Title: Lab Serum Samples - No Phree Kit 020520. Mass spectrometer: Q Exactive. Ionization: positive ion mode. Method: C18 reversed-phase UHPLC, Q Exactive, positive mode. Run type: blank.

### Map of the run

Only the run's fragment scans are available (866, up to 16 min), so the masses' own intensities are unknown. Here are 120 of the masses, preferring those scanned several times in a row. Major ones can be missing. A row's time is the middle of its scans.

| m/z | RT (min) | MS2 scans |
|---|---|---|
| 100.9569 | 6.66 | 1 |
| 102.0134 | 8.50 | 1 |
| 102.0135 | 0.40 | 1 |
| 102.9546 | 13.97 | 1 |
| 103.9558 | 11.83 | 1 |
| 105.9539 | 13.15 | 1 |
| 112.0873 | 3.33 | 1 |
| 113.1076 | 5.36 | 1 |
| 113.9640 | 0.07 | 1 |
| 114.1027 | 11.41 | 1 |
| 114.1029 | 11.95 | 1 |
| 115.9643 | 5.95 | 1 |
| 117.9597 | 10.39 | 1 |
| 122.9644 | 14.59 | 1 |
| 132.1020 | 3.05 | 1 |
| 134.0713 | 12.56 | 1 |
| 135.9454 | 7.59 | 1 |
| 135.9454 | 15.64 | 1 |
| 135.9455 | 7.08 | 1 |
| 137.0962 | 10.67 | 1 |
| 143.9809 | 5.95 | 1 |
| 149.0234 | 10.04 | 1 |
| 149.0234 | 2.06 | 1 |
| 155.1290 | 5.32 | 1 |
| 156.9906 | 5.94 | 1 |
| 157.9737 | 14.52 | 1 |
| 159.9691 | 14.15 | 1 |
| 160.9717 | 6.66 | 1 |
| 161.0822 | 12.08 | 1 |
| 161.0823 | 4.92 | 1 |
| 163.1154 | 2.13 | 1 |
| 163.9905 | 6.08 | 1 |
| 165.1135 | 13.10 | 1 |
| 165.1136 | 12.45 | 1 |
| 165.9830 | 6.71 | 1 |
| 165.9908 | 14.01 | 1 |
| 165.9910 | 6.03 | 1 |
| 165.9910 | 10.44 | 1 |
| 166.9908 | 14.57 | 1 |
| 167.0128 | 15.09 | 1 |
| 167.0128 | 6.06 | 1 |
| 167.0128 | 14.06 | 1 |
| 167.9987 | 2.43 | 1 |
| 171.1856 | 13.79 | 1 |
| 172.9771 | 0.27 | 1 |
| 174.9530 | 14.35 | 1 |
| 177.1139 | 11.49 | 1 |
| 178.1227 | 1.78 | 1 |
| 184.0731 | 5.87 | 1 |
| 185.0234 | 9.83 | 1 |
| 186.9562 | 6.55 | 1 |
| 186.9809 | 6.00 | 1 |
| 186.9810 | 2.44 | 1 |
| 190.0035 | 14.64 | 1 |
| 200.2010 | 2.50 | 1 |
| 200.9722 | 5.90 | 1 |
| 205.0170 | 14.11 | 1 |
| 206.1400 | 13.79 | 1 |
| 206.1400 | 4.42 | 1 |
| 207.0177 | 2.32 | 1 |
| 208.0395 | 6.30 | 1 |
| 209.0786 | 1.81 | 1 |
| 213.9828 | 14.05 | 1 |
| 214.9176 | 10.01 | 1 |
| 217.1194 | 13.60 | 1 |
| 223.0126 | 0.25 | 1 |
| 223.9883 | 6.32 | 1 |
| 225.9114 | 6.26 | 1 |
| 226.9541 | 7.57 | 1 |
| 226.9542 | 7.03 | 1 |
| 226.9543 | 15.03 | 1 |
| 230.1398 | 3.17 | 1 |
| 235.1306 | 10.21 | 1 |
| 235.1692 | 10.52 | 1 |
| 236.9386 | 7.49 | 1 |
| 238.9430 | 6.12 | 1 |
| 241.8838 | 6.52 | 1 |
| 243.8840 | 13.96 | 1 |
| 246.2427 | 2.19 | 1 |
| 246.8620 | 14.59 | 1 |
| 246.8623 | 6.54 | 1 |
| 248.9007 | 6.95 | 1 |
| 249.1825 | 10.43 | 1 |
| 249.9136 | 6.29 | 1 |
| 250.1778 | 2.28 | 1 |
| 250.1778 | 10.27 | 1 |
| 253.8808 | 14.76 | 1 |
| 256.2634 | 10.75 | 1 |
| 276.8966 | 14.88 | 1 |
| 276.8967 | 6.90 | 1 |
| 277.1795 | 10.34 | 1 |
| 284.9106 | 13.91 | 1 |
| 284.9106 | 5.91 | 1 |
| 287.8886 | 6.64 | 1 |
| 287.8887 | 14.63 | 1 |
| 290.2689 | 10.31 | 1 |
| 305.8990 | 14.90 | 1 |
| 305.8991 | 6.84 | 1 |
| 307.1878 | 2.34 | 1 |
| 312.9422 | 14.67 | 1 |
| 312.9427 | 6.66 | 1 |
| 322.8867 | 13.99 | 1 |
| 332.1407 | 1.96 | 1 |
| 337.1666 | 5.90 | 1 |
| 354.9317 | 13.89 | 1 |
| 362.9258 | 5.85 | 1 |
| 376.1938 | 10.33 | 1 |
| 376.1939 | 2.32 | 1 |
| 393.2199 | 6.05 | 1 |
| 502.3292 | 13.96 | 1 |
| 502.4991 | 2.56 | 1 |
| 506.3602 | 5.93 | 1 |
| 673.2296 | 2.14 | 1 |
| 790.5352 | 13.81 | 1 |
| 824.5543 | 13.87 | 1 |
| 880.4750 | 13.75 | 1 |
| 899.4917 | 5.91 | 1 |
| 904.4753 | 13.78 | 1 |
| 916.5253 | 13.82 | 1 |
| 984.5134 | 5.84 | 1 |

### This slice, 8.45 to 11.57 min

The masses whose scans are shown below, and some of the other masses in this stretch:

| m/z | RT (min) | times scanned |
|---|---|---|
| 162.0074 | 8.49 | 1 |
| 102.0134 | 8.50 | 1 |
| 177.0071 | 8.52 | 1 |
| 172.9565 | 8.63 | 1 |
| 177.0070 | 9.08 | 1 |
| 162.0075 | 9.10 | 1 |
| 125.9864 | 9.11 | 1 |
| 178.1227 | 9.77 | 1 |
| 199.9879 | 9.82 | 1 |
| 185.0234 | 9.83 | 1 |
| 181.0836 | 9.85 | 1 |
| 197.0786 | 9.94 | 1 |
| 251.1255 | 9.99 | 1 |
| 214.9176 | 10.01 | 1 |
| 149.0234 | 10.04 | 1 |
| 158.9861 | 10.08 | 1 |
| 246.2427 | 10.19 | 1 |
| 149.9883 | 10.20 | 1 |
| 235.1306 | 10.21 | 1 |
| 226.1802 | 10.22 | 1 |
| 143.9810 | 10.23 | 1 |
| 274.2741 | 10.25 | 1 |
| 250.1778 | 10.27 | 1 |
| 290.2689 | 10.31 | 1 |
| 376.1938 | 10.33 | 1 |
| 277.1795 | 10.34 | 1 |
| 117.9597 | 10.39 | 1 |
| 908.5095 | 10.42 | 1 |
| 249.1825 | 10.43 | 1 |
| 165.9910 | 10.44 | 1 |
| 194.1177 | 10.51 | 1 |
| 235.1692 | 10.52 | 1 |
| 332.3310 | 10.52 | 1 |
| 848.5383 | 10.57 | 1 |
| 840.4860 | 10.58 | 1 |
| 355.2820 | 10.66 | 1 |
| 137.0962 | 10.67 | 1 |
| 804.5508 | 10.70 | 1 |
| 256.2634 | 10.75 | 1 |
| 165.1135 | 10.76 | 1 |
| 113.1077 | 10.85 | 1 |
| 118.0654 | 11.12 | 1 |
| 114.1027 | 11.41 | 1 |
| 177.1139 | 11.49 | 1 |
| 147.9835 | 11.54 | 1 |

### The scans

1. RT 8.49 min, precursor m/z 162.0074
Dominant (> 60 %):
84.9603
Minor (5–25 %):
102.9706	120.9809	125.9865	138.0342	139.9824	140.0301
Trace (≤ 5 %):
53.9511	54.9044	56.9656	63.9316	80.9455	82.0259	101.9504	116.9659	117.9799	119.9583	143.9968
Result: Reads as inorganic or metal-containing ion. (p = 0.80)

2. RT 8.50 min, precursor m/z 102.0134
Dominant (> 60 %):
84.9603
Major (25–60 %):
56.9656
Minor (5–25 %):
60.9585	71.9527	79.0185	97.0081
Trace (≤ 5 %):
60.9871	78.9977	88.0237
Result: Reads as inorganic or metal-containing ion. (p = 0.80)

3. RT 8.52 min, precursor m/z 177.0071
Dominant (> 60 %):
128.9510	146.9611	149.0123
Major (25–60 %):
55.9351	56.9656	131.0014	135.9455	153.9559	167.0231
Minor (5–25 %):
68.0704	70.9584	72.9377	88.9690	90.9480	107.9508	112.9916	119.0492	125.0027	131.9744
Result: Reads as iron adduct ion (FeC2H9N4O2+). (p = 0.91)

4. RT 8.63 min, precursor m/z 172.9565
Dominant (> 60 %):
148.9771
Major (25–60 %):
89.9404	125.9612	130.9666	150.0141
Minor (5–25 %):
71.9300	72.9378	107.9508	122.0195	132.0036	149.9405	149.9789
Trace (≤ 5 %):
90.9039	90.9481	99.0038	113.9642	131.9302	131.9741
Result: Reads as inorganic or metal-containing ion. (p = 0.80)

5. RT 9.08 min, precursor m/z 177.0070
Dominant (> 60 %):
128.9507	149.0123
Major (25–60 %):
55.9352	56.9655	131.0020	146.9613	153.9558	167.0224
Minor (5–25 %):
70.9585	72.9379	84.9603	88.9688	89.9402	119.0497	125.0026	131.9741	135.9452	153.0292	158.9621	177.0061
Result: Reads as metal adduct ion. (p = 0.85)

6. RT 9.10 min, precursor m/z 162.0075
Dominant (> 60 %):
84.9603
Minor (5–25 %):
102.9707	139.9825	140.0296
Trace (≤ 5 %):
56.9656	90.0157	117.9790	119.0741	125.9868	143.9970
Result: Reads as inorganic or metal-containing ion. (p = 0.80)

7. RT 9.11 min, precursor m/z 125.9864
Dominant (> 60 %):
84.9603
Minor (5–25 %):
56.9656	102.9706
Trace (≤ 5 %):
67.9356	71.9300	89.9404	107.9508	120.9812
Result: Reads as inorganic or metal-containing ion. (p = 0.80)

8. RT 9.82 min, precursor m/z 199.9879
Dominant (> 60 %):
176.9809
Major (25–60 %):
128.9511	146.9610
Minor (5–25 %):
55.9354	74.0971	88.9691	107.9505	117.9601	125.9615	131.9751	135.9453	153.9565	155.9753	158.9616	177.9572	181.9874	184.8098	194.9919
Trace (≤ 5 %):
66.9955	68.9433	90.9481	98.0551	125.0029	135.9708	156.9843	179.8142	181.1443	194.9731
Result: Reads as inorganic or metal-containing ion. (p = 0.80)

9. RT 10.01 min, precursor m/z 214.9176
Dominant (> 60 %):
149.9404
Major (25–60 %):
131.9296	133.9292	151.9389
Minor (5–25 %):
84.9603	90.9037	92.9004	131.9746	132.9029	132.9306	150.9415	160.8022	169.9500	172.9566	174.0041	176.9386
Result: Reads as inorganic or metal-containing ion. (p = 0.80)

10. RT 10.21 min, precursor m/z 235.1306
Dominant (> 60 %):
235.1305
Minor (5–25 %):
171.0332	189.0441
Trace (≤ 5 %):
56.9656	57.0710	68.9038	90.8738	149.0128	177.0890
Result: Best ion formula, uncertain: C12H20NaO3+. Possibly formed in the source.

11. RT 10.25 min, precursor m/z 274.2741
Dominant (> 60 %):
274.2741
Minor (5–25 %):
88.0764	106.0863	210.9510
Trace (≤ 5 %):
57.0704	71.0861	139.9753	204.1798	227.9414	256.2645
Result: Neutral losses: H2O to 256.2645. The ion is C16H36NO2+. (p = 1.00)

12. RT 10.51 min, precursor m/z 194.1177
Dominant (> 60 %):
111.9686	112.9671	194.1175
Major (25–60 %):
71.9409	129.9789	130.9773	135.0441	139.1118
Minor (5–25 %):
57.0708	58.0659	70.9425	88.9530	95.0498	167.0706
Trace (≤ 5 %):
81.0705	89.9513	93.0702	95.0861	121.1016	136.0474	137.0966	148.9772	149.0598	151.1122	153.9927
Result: Neutral losses: C3H9N to 135.0441. Best ion formula, uncertain: C11H16NO2+. Some main peaks are unassigned, so the spectrum may be mixed.

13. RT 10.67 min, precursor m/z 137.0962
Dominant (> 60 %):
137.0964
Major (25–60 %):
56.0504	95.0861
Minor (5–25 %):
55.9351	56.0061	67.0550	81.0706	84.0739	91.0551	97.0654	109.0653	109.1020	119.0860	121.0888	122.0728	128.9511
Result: Neutral losses: H2O to 119.0860, CO to 109.1020, C2H4 to 109.0653, C2H2O to 95.0861. The ion is C9H13O+. (p = 1.00)

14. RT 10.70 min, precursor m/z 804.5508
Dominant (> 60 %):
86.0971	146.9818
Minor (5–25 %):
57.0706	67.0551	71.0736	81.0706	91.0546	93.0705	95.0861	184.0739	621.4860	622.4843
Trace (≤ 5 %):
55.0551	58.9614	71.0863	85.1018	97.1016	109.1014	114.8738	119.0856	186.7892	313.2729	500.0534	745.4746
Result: C44H80NNaO8P+; most likely C44H80NO8P as [M+Na]+. No structure assigned. (p = 0.74) Class: Glycerophospholipids.

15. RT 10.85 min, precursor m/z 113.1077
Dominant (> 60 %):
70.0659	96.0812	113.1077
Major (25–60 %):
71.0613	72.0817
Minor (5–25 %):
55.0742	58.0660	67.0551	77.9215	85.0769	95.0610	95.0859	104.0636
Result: Neutral losses: NH3 to 96.0812, C2H4 to 85.0769, C3H6 to 71.0613. Best ion formula, uncertain: C6H13N2+. This spectrum alone may not be enough to confirm it. (p = 0.84)

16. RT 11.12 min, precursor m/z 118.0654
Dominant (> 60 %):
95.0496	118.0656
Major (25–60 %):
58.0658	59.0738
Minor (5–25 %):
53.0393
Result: The ion is C8H8N+.

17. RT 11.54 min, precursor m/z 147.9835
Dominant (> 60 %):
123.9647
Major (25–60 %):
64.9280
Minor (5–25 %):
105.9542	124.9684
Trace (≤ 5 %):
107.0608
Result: Reads as inorganic or metal-containing ion. (p = 0.80)

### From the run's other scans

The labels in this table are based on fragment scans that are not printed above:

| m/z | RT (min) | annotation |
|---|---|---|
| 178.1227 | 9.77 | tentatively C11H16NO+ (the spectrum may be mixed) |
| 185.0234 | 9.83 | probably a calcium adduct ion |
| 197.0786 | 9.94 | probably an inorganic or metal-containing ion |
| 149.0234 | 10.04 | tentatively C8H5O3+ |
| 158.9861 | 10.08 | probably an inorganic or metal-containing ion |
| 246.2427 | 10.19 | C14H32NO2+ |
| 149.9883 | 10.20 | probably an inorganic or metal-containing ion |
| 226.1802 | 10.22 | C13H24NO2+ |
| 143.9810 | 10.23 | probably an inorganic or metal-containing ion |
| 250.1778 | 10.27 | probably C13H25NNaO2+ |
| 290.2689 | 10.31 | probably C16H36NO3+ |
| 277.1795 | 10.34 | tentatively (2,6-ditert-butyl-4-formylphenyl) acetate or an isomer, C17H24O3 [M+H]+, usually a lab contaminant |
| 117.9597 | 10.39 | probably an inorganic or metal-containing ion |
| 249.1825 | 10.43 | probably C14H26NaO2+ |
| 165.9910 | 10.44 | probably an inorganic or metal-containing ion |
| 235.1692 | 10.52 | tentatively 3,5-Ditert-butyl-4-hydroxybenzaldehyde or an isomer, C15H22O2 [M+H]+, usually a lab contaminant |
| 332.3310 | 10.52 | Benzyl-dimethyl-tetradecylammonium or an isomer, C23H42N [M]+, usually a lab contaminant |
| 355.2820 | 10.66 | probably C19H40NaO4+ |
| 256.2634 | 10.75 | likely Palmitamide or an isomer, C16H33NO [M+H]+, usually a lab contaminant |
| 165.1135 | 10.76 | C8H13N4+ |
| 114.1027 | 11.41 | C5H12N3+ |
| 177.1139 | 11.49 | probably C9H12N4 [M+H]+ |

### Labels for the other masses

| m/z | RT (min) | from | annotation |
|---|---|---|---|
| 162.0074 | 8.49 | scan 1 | probably an inorganic or metal-containing ion |
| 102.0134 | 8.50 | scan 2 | probably an inorganic or metal-containing ion |
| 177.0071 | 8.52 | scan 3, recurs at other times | probably an iron adduct ion (perhaps background, or a peak's tail) |
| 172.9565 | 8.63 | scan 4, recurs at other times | probably an inorganic or metal-containing ion (perhaps background, or a peak's tail) |
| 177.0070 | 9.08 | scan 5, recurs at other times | probably a metal adduct ion (perhaps background, or a peak's tail) |
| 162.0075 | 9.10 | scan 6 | probably an inorganic or metal-containing ion |
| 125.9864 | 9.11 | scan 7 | probably an inorganic or metal-containing ion |
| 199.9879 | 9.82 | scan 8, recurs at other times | probably an inorganic or metal-containing ion (perhaps background, or a peak's tail) |
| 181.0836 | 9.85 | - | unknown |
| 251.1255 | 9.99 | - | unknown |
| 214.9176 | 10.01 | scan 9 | probably an inorganic or metal-containing ion |
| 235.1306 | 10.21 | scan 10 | tentatively C12H20NaO3+ |
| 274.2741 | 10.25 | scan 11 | C16H36NO2+ |
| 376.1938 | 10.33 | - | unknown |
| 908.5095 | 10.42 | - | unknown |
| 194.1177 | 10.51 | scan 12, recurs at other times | tentatively C11H16NO2+ (the spectrum may be mixed) (perhaps background, or a peak's tail) |
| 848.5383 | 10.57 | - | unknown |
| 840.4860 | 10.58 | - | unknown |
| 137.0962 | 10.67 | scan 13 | C9H13O+ |
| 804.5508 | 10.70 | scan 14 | probably C44H80NO8P [M+Na]+ |
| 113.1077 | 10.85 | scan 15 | tentatively C6H13N2+ |
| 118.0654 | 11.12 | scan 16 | probably C8H8N+ |
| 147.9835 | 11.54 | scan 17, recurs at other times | probably an inorganic or metal-containing ion (perhaps background, or a peak's tail) |